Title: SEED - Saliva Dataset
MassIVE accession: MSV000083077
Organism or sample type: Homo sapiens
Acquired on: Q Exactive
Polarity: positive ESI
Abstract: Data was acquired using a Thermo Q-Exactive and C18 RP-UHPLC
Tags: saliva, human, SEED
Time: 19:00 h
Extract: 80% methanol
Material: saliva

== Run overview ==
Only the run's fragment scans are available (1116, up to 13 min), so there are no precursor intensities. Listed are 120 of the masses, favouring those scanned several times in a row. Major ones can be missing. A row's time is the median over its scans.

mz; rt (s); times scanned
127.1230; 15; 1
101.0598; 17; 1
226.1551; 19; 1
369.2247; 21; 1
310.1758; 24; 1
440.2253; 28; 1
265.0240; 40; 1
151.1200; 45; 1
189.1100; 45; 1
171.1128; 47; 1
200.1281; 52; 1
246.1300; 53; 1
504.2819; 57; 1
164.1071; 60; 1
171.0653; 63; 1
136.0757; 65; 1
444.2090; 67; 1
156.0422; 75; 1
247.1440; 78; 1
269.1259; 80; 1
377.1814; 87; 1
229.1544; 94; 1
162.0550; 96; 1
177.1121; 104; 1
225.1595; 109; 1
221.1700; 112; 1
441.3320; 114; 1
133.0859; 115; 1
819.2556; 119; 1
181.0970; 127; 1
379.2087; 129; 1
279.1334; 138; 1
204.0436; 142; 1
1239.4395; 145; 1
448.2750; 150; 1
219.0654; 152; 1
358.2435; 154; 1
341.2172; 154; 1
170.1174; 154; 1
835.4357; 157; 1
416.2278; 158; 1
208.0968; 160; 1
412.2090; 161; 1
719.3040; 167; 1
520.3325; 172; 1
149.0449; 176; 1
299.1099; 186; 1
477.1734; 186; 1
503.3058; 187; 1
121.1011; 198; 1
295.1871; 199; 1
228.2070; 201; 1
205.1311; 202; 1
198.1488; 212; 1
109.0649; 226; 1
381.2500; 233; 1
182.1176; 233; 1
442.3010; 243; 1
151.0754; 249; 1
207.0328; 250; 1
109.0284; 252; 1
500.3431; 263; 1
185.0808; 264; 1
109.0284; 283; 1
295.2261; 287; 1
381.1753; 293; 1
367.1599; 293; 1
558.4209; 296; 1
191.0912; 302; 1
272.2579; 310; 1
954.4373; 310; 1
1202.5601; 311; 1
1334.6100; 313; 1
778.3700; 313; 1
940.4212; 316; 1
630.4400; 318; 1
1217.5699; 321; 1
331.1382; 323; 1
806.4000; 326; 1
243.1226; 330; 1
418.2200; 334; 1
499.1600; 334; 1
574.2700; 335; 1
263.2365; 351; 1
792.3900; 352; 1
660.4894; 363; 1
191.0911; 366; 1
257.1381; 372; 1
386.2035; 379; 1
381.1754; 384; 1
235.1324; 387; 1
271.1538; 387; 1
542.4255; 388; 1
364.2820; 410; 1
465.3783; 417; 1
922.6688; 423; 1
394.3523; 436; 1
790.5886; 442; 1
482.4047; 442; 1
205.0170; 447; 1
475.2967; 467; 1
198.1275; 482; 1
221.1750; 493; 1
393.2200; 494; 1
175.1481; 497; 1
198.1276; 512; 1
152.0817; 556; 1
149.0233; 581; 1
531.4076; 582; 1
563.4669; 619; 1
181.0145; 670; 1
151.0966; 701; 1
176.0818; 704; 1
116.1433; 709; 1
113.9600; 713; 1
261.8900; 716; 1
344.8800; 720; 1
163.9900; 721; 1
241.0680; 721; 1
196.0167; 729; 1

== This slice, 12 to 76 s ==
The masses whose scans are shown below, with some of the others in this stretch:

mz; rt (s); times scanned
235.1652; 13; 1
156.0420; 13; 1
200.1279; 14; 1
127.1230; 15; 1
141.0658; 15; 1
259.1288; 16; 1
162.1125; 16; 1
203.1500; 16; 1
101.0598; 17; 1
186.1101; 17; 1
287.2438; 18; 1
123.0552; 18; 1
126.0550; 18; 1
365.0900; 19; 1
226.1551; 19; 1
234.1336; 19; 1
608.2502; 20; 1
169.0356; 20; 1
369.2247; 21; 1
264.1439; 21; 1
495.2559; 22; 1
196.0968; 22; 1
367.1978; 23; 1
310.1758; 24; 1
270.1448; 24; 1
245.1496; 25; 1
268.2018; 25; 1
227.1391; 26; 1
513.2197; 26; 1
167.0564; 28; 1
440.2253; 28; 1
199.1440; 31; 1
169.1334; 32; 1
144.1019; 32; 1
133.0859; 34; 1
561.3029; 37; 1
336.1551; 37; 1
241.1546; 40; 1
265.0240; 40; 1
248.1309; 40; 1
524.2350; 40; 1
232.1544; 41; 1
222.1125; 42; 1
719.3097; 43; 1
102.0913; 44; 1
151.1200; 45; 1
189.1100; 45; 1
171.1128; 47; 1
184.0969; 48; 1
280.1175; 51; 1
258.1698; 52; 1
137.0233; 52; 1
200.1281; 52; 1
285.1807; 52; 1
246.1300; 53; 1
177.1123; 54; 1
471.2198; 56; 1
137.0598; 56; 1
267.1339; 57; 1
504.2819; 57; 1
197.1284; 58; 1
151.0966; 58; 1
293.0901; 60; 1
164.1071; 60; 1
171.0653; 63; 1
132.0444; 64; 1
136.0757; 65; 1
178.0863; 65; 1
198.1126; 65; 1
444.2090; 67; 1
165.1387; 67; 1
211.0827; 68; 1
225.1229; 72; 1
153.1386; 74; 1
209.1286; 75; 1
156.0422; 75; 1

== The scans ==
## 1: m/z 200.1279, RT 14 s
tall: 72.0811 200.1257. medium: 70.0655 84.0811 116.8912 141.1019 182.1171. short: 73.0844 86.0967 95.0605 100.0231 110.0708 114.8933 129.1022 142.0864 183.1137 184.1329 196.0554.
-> Losses from the precursor: H2O to 182.1171. Tentative formulas, best first: C10H18NO3+ 0.94. Top candidate: [M+H]+ of C10H17NO3. If C10H18NO3+: fragments: 182.1171 C10H16NO2+, 142.0864 C7H12NO2+, 86.0967 C5H12N+, 84.0811 C5H10N+, 72.0811 C4H10N+, 70.0655 C4H8N+.

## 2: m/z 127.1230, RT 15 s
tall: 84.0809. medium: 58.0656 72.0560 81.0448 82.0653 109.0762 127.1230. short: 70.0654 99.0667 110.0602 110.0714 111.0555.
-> The ion is C7H15N2+.
Peak assignments:
- 58.0656 C3H8N+ loss of C4H7N
- 70.0654 C4H8N+ loss of C3H7N
- 82.0653 C5H8N+ loss of C2H7N
- 84.0809 C5H10N+ loss of C2H5N
- 127.1230 C7H15N2+ precursor

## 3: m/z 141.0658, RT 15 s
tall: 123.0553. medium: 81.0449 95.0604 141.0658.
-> [M+H]+ of C6H8N2O2; best candidate, uncertain: imidazole propionate, O=C(O)CCc1c[nH]cn1.
Possible structures for C6H8N2O2 [M+H]+ (probability):
- imidazole propionate, O=C(O)CCc1c[nH]cn1: 53%
- 2-(1,2-dihydropyrazin-2-yl)acetic acid, O=C(O)CC1C=NC=CN1: 5%
- other: 42%
Peak assignments:
- 81.0449 C4H5N2+ loss of C2H4O2
- 95.0604 C5H7N2+ loss of CH2O2
- 123.0553 C6H7N2O+ loss of H2O
- 141.0658 C6H9N2O2+ precursor

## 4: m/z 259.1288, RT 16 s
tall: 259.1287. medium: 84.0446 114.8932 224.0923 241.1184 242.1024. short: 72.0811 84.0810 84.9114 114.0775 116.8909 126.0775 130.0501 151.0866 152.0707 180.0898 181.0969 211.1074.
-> Ion C11H19N2O5+, likely [M+H]+ of C11H18N2O5; structure open.
Peak assignments:
- 72.0811 C4H10N+
- 84.0446 C4H6NO+
- 84.0810 C5H10N+
- 130.0501 C5H8NO3+
- 151.0866 C8H11N2O+
- 152.0707 C8H10NO2+
- 180.0898 C9H12N2O2+•
- 181.0969 C9H13N2O2+ loss of C2H6O3
- 211.1074 C10H15N2O3+ loss of CH4O2
- 224.0923 C11H14NO4+ loss of H2O + NH3
- 241.1184 C11H17N2O4+ loss of H2O
- 242.1024 C11H16NO5+ loss of NH3
- 259.1287 C11H19N2O5+ precursor

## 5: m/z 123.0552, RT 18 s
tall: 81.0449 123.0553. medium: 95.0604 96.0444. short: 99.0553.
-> Appears at about the same time as scan 3, and the two masses fit one molecule, C6H8N2O2, as [M+H]+ there and [M+H-H2O]+ here. The ion is then C6H7N2O+.
Peak assignments:
- 81.0449 C4H5N2+ loss of C2H2O
- 95.0604 C5H7N2+ loss of CO
- 96.0444 C5H6NO+ loss of HCN
- 123.0553 C6H7N2O+ precursor

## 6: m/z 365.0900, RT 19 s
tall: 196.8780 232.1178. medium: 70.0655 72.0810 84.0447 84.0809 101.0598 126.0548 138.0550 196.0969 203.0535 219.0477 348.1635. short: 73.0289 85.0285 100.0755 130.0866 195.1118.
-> Small ions: 138.0550 C7H8NO2+, 130.0866 C6H12NO2+, 126.0548 C6H8NO2+, 101.0598 C5H9O2+, 100.0755 C5H10NO+, 85.0285 C4H5O2+, 84.0809 C5H10N+, 84.0447 C4H6NO+, 73.0289 C3H5O2+, 72.0810 C4H10N+, 70.0655 C4H8N+.

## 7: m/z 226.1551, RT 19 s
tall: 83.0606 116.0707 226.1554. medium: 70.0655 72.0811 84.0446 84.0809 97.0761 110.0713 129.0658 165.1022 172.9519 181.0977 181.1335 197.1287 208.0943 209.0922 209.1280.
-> Tentative composition C11H20N3O2+.
Peak assignments:
- 70.0655 C4H8N+
- 72.0811 C4H10N+
- 83.0606 C4H7N2+
- 84.0446 C4H6NO+
- 84.0809 C5H10N+
- 97.0761 C5H9N2+
- 110.0713 C5H8N3+
- 116.0707 C5H10NO2+
- 129.0658 C5H9N2O2+ loss of C6H11N
- 165.1022 C9H13N2O+ loss of C2H7NO
- 181.0977 C9H13N2O2+ loss of C2H7N
- 181.1335 C10H17N2O+ loss of CH3NO
- 197.1287 C10H17N2O2+ loss of CH3N
- 209.1280 C11H17N2O2+ loss of NH3
- 226.1554 C11H20N3O2+ precursor

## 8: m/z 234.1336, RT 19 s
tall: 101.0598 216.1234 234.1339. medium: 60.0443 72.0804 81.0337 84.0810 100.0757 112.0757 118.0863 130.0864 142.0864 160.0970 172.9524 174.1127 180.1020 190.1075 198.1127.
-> Ion C10H20NO5+, likely [M+H]+ of C10H19NO5; structure open.
Peak assignments:
- 60.0443 C2H6NO+
- 72.0804 C4H10N+
- 81.0337 C5H5O+
- 84.0810 C5H10N+
- 100.0757 C5H10NO+
- 101.0598 C5H9O2+
- 112.0757 C6H10NO+
- 118.0863 C5H12NO2+
- 130.0864 C6H12NO2+
- 142.0864 C7H12NO2+ loss of C3H8O3
- 160.0970 C7H14NO3+ loss of C3H6O2
- 174.1127 C8H16NO3+ loss of C2H4O2
- 180.1020 C10H14NO2+ loss of 3 H2O
- 190.1075 C8H16NO4+ loss of C2H4O
- 198.1127 C10H16NO3+ loss of 2 H2O
- 216.1234 C10H18NO4+ loss of H2O
- 234.1339 C10H20NO5+ precursor

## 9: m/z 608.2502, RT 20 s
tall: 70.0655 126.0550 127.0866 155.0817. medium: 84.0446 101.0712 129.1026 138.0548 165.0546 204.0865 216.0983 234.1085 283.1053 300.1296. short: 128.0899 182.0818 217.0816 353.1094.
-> Tentative formulas, best first: C21H42N3O17+ 0.80. If C21H42N3O17+: assigned product ions: 300.1296 C10H22NO9+, 234.1085 C8H16N3O5+, 217.0816 C8H13N2O5+, 216.0983 C8H14N3O4+, 204.0865 C8H14NO5+, 182.0818 C9H12NO3+, 165.0546 C9H9O3+, 155.0817 C7H11N2O2+, 138.0548 C7H8NO2+, 129.1026 C6H13N2O+, 127.0866 C6H11N2O+, 126.0550 C6H8NO2+, 101.0712 C4H9N2O+, 84.0446 C4H6NO+, 70.0655 C4H8N+.

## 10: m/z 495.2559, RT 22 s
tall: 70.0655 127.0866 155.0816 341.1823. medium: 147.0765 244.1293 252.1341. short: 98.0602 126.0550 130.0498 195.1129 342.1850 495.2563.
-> Ion C22H35N6O7+, likely [M+H]+ of C22H34N6O7; structure open.
Possible structures for C22H34N6O7 [M+H]+ (probability):
- NCC(=O)N1CCCC1C(=O)N1CCCC1C(=O)N1CCCC1C(=O)NC(CCC(N)=O)C(=O)O (in silico): 23%
- other: 77%
Peak assignments:
- 70.0655 C4H8N+
- 98.0602 C5H8NO+
- 126.0550 C6H8NO2+
- 127.0866 C6H11N2O+
- 130.0498 C5H8NO3+
- 147.0765 C5H11N2O3+
- 155.0816 C7H11N2O2+
- 195.1129 C10H15N2O2+
- 244.1293 C10H18N3O4+
- 252.1341 C12H18N3O3+
- 341.1823 C15H25N4O5+
- 495.2563 C22H35N6O7+ precursor

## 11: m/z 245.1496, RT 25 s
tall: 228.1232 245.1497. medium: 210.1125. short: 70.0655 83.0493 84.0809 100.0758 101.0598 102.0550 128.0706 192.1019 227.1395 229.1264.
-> The ion is C11H21N2O4+.
Peak assignments:
- 70.0655 C4H8N+
- 83.0493 C5H7O+
- 84.0809 C5H10N+
- 100.0758 C5H10NO+
- 101.0598 C5H9O2+
- 102.0550 C4H8NO2+
- 128.0706 C6H10NO2+
- 192.1019 C11H14NO2+ loss of 2 H2O + NH3
- 210.1125 C11H16NO3+ loss of H2O + NH3
- 227.1395 C11H19N2O3+ loss of H2O
- 228.1232 C11H18NO4+ loss of NH3
- 245.1497 C11H21N2O4+ precursor

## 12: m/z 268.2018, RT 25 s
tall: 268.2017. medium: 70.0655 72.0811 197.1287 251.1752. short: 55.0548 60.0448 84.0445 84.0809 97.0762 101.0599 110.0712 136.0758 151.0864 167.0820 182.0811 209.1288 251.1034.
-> Tentative composition C14H26N3O2+.
Peak assignments:
- 55.0548 C4H7+
- 60.0448 C2H6NO+
- 70.0655 C4H8N+
- 72.0811 C4H10N+
- 84.0445 C4H6NO+
- 84.0809 C5H10N+
- 97.0762 C5H9N2+
- 101.0599 C5H9O2+
- 110.0712 C5H8N3+
- 136.0758 C8H10NO+
- 151.0864 C8H11N2O+
- 167.0820 C8H11N2O2+
- 197.1287 C10H17N2O2+ loss of C4H9N
- 209.1288 C11H17N2O2+ loss of C3H9N
- 251.1752 C14H23N2O2+ loss of NH3
- 268.2017 C14H26N3O2+ precursor

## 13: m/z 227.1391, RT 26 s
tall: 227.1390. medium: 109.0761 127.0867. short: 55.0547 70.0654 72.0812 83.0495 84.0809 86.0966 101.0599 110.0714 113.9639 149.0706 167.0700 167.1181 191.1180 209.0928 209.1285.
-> The ion is C11H19N2O3+.
Peak assignments:
- 55.0547 C4H7+
- 70.0654 C4H8N+
- 72.0812 C4H10N+
- 83.0495 C5H7O+
- 84.0809 C5H10N+
- 86.0966 C5H12N+
- 101.0599 C5H9O2+
- 109.0761 C6H9N2+
- 127.0867 C6H11N2O+
- 149.0706 C8H9N2O+
- 167.0700 C9H11O3+ loss of C2H8N2
- 167.1181 C9H15N2O+ loss of C2H4O2
- 191.1180 C11H15N2O+ loss of 2 H2O
- 209.1285 C11H17N2O2+ loss of H2O
- 227.1390 C11H19N2O3+ precursor

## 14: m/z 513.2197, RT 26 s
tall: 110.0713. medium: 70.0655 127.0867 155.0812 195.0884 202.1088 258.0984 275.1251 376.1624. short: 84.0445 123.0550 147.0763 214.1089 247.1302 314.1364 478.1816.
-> Ion C23H29N8O6+, likely [M+H]+ of C23H28N8O6; structure open.
Possible structures for C23H28N8O6 [M+H]+ (probability):
- NC(Cc1cnc[nH]1)C(=O)NC(Cc1cnc[nH]1)C(=O)NCC(=O)NC(Cc1ccc(O)cc1)C(=O)O (in silico): 20%
- other: 80%
Peak assignments:
- 70.0655 C4H8N+
- 84.0445 C4H6NO+
- 110.0713 C5H8N3+
- 123.0550 C6H7N2O+
- 127.0867 C6H11N2O+
- 147.0763 C5H11N2O3+
- 155.0812 C7H11N2O2+
- 195.0884 C8H11N4O2+
- 202.1088 C10H12N5+
- 214.1089 C11H12N5+
- 247.1302 C11H15N6O+
- 258.0984 C12H12N5O2+
- 275.1251 C12H15N6O2+
- 314.1364 C14H16N7O2+
- 376.1624 C17H22N5O5+
- 478.1816 C23H24N7O5+ loss of H2O + NH3

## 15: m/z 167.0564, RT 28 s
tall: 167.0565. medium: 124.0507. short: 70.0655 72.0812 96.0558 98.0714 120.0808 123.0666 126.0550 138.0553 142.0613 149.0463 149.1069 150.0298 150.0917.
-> Ion C6H7N4O2+, likely [M+H]+ of C6H6N4O2; structure open.
Peak assignments:
- 96.0558 C4H6N3+ loss of C2HNO2
- 123.0666 C5H7N4+ loss of CO2
- 124.0507 C5H6N3O+ loss of HNCO
- 149.0463 C6H5N4O+ loss of H2O
- 150.0298 C6H4N3O2+ loss of NH3
- 167.0565 C6H7N4O2+ precursor

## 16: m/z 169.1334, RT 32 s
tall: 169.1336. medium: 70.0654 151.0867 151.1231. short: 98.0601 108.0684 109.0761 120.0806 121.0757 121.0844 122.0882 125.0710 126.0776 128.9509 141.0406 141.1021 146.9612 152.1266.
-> The ion is C9H17N2O+.
Peak assignments:
- 70.0654 C4H8N+ loss of C5H9NO
- 98.0601 C5H8NO+ loss of C4H9N
- 109.0761 C6H9N2+ loss of C3H8O
- 120.0806 C8H10N+
- 121.0757 C7H9N2+
- 125.0710 C6H9N2O+ loss of C3H8
- 141.1021 C7H13N2O+ loss of C2H4
- 151.1231 C9H15N2+ loss of H2O
- 169.1336 C9H17N2O+ precursor

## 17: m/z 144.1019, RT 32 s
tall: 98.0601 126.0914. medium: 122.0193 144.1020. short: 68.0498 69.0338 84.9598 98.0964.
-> The ion is C7H14NO2+.
Peak assignments:
- 68.0498 C4H6N+ loss of C3H8O2
- 69.0338 C4H5O+ loss of C3H9NO
- 98.0601 C5H8NO+ loss of C2H6O
- 98.0964 C6H12N+ loss of CH2O2
- 126.0914 C7H12NO+ loss of H2O
- 144.1020 C7H14NO2+ precursor

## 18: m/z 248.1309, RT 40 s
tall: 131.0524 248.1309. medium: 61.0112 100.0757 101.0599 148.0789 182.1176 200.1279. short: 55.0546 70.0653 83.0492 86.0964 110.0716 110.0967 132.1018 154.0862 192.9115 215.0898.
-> Losses from the precursor: CH4S to 200.1279. Tentative formulas, best first: C11H22NO3S+ 0.86. Top candidate: [M+H]+ of C11H21NO3S. If C11H22NO3S+: assigned product ions: 200.1279 C10H18NO3+, 182.1176 C10H16NO2+, 154.0862 C8H12NO2+, 148.0789 C6H14NOS+, 132.1018 C6H14NO2+, 131.0524 C6H11OS+, 110.0967 C7H12N+, 101.0599 C5H9O2+, 100.0757 C5H10NO+, 86.0964 C5H12N+, 83.0492 C5H7O+, 70.0653 C4H8N+, 61.0112 C2H5S+, 55.0546 C4H7+.

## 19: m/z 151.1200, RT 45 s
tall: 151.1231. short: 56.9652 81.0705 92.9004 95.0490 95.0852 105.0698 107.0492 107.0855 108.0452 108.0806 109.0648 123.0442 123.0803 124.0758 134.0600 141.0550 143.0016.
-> Not annotated.

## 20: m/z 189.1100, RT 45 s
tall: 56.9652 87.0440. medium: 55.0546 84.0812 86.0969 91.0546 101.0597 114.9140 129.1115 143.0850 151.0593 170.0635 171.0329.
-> Small ions: 86.0969 C5H12N+, 84.0812 C5H10N+.

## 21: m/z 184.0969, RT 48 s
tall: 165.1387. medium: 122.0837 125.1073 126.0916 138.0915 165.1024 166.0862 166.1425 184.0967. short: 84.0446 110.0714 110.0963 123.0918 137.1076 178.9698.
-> The ion is C9H14NO3+.

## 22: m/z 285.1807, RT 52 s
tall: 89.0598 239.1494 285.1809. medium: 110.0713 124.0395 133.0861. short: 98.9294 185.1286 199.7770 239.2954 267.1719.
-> Tentative composition C14H25N2O4+.
Peak assignments:
- 124.0395 C6H6NO2+
- 185.1286 C9H17N2O2+
- 285.1809 C14H25N2O4+ precursor

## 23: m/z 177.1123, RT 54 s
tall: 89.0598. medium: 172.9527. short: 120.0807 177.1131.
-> The ion is C8H17O4+.
Peak assignments:
- 89.0598 C4H9O2+ loss of C4H8O2
- 177.1131 C8H17O4+ precursor

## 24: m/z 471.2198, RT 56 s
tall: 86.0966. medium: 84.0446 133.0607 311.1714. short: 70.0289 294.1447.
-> Ion C19H31N6O8+, likely [M+H]+ of C19H30N6O8; structure open.
Possible structures for C19H30N6O8 [M+H]+ (probability):
- CC(C)CC(NC(=O)C(CC(N)=O)NC(=O)C1CCC(=O)N1)C(=O)NC(CC(N)=O)C(=O)O (in silico): 20%
- other: 80%
Peak assignments:
- 70.0289 C3H4NO+
- 84.0446 C4H6NO+
- 86.0966 C5H12N+
- 133.0607 C4H9N2O3+
- 294.1447 C14H20N3O4+
- 311.1714 C14H23N4O4+

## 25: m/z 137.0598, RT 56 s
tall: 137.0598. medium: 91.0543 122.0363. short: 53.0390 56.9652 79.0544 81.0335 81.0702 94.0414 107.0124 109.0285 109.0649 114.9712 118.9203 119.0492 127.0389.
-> The ion is C8H9O2+.
Peak assignments:
- 53.0390 C4H5+ loss of C4H4O2
- 79.0544 C6H7+ loss of C2H2O2
- 81.0335 C5H5O+ loss of C3H4O
- 81.0702 C6H9+ loss of C2O2
- 91.0543 C7H7+ loss of CH2O2
- 94.0414 C6H6O+•
- 109.0285 C6H5O2+ loss of C2H4
- 109.0649 C7H9O+ loss of CO
- 119.0492 C8H7O+ loss of H2O
- 122.0363 C7H6O2+•
- 137.0598 C8H9O2+ precursor

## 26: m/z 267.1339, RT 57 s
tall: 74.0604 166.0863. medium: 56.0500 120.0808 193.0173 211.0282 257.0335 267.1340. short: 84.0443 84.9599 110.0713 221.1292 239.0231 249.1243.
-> [M+H]+ of C13H18N2O4; probably H-Thr-Phe-OH, CC(O)C(N)C(=O)NC(Cc1ccccc1)C(=O)O or a near isomer. Likely class: Carboxylic acids and derivatives.
Peak assignments:
- 56.0500 C3H6N+
- 74.0604 C3H8NO+
- 84.0443 C4H6NO+
- 120.0808 C8H10N+
- 166.0863 C9H12NO2+
- 221.1292 C12H17N2O2+ loss of CH2O2
- 249.1243 C13H17N2O3+ loss of H2O
- 267.1340 C13H19N2O4+ precursor

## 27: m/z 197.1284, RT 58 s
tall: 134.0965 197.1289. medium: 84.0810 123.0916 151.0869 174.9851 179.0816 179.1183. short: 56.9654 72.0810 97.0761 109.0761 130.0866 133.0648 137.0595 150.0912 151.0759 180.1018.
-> The ion is C10H17N2O2+.
Peak assignments:
- 72.0810 C4H10N+
- 84.0810 C5H10N+
- 97.0761 C5H9N2+
- 109.0761 C6H9N2+ loss of C4H8O2
- 123.0916 C7H11N2+ loss of C3H6O2
- 130.0866 C6H12NO2+ loss of C4H5N
- 133.0648 C9H9O+
- 134.0965 C9H12N+ loss of CH5NO2
- 137.0595 C8H9O2+ loss of C2H8N2
- 150.0912 C9H12NO+ loss of CH5NO
- 151.0759 C9H11O2+ loss of CH6N2
- 151.0869 C8H11N2O+ loss of C2H6O
- 179.1183 C10H15N2O+ loss of H2O
- 180.1018 C10H14NO2+ loss of NH3
- 197.1289 C10H17N2O2+ precursor

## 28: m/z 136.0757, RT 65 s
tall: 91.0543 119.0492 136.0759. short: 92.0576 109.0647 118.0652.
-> The ion is C8H10NO+.
Peak assignments:
- 91.0543 C7H7+ loss of CH3NO
- 109.0647 C7H9O+ loss of HCN
- 118.0652 C8H8N+ loss of H2O
- 119.0492 C8H7O+ loss of NH3
- 136.0759 C8H10NO+ precursor

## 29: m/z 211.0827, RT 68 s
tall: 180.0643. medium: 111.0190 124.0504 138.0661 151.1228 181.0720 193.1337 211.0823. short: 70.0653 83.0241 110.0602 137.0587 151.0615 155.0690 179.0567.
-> Ion C8H11N4O3+, likely [M+H]+ of C8H10N4O3; structure open.
Possible structures for C8H10N4O3 [M+H]+ (probability):
- COn1c(=O)c2c(ncn2C)n(C)c1=O (in silico): 15%
- 1-methoxy-3,8-dimethyl-7H-purine-2,6-dione, COn1c(=O)c2[nH]c(C)nc2n(C)c1=O: 7%
- 6-methoxy-1,4-dimethylpyrazolo[4,5-d]pyrimidine-5,7-dione, COn1c(=O)c2c(cnn2C)n(C)c1=O: 5%
- other: 73%
Peak assignments:
- 70.0653 C4H8N+
- 83.0241 C3H3N2O+
- 110.0602 C6H8NO+
- 111.0190 C4H3N2O2+
- 124.0504 C5H6N3O+ loss of C3H5NO2
- 138.0661 C6H8N3O+ loss of C2H3NO2
- 151.0615 C6H7N4O+ loss of C2H4O2
- 179.0567 C7H7N4O2+ loss of CH4O
- 180.0643 C7H8N4O2+•
- 181.0720 C7H9N4O2+ loss of CH2O
- 211.0823 C8H11N4O3+ precursor

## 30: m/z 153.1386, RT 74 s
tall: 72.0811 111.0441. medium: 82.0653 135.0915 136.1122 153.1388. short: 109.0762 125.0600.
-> The ion is C9H17N2+.
Peak assignments:
- 72.0811 C4H10N+ loss of C5H7N
- 82.0653 C5H8N+ loss of C4H9N
- 109.0762 C6H9N2+ loss of C3H8
- 136.1122 C9H14N+ loss of NH3
- 153.1388 C9H17N2+ precursor

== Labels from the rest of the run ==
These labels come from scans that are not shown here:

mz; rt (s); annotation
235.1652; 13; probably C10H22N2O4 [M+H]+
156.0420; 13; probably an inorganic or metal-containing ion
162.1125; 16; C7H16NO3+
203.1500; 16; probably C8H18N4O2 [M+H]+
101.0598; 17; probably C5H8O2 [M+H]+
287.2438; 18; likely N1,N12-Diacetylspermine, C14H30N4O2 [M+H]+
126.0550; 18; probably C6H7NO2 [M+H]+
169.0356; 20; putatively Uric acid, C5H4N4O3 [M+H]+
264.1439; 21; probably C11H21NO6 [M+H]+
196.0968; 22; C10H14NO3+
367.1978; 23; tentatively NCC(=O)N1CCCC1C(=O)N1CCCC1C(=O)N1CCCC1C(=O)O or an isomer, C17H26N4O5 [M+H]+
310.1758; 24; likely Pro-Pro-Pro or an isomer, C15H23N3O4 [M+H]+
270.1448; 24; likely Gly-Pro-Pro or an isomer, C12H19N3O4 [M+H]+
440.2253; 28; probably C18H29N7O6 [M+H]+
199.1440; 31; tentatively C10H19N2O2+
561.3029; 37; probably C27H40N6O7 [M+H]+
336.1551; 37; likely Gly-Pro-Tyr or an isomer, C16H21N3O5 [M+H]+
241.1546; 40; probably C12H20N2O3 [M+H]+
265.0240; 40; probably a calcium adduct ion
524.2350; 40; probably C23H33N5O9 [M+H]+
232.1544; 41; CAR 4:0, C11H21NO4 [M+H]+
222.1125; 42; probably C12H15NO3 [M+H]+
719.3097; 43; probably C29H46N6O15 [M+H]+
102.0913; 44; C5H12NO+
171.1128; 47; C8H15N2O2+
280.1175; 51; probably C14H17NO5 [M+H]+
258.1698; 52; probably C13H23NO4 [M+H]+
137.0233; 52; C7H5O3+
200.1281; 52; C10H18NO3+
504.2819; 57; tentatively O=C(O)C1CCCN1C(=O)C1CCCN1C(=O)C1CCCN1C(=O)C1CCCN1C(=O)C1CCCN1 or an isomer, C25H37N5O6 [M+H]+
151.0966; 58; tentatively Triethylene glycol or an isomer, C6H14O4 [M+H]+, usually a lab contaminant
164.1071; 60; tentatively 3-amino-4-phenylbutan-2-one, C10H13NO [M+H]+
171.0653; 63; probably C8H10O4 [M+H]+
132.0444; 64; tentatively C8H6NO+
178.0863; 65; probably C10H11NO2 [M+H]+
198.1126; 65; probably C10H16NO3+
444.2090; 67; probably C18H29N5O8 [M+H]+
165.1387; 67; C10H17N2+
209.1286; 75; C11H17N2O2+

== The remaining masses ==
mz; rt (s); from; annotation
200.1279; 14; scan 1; not assigned
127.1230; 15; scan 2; C7H15N2+
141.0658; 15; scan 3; tentatively imidazole propionate, C6H8N2O2 [M+H]+
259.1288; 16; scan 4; probably C11H18N2O5 [M+H]+
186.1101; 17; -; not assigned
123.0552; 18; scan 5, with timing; probably [M+H-H2O]+ of the molecule that gives 141.0658 (tentatively imidazole propionate)
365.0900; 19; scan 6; not assigned
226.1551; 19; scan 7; tentatively C11H20N3O2+
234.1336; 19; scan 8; probably C10H19NO5 [M+H]+
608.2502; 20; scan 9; not assigned
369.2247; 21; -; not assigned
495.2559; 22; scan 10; probably C22H34N6O7 [M+H]+
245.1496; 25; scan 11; C11H21N2O4+
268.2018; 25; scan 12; tentatively C14H26N3O2+
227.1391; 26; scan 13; C11H19N2O3+
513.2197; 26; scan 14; probably C23H28N8O6 [M+H]+
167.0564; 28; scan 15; probably C6H6N4O2 [M+H]+
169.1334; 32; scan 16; C9H17N2O+
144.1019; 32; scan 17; C7H14NO2+
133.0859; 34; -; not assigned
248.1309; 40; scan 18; not assigned
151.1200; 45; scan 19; not assigned
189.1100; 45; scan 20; not assigned
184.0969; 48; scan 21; probably C9H14NO3+
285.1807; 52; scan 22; tentatively C14H25N2O4+
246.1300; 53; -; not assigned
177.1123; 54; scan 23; C8H17O4+
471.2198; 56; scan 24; probably C19H30N6O8 [M+H]+
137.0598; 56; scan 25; C8H9O2+
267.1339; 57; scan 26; likely H-Thr-Phe-OH or an isomer, C13H18N2O4 [M+H]+
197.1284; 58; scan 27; C10H17N2O2+
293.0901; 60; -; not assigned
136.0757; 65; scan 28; C8H10NO+
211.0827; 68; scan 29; probably C8H10N4O3 [M+H]+
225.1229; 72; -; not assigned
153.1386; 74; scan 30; C9H17N2+
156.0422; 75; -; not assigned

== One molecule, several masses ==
- At 15 s, 2 masses probably come from one molecule, tentatively imidazole propionate (C6H8N2O2): 141.0658 [M+H]+ and 123.0552 [M+H-H2O]+.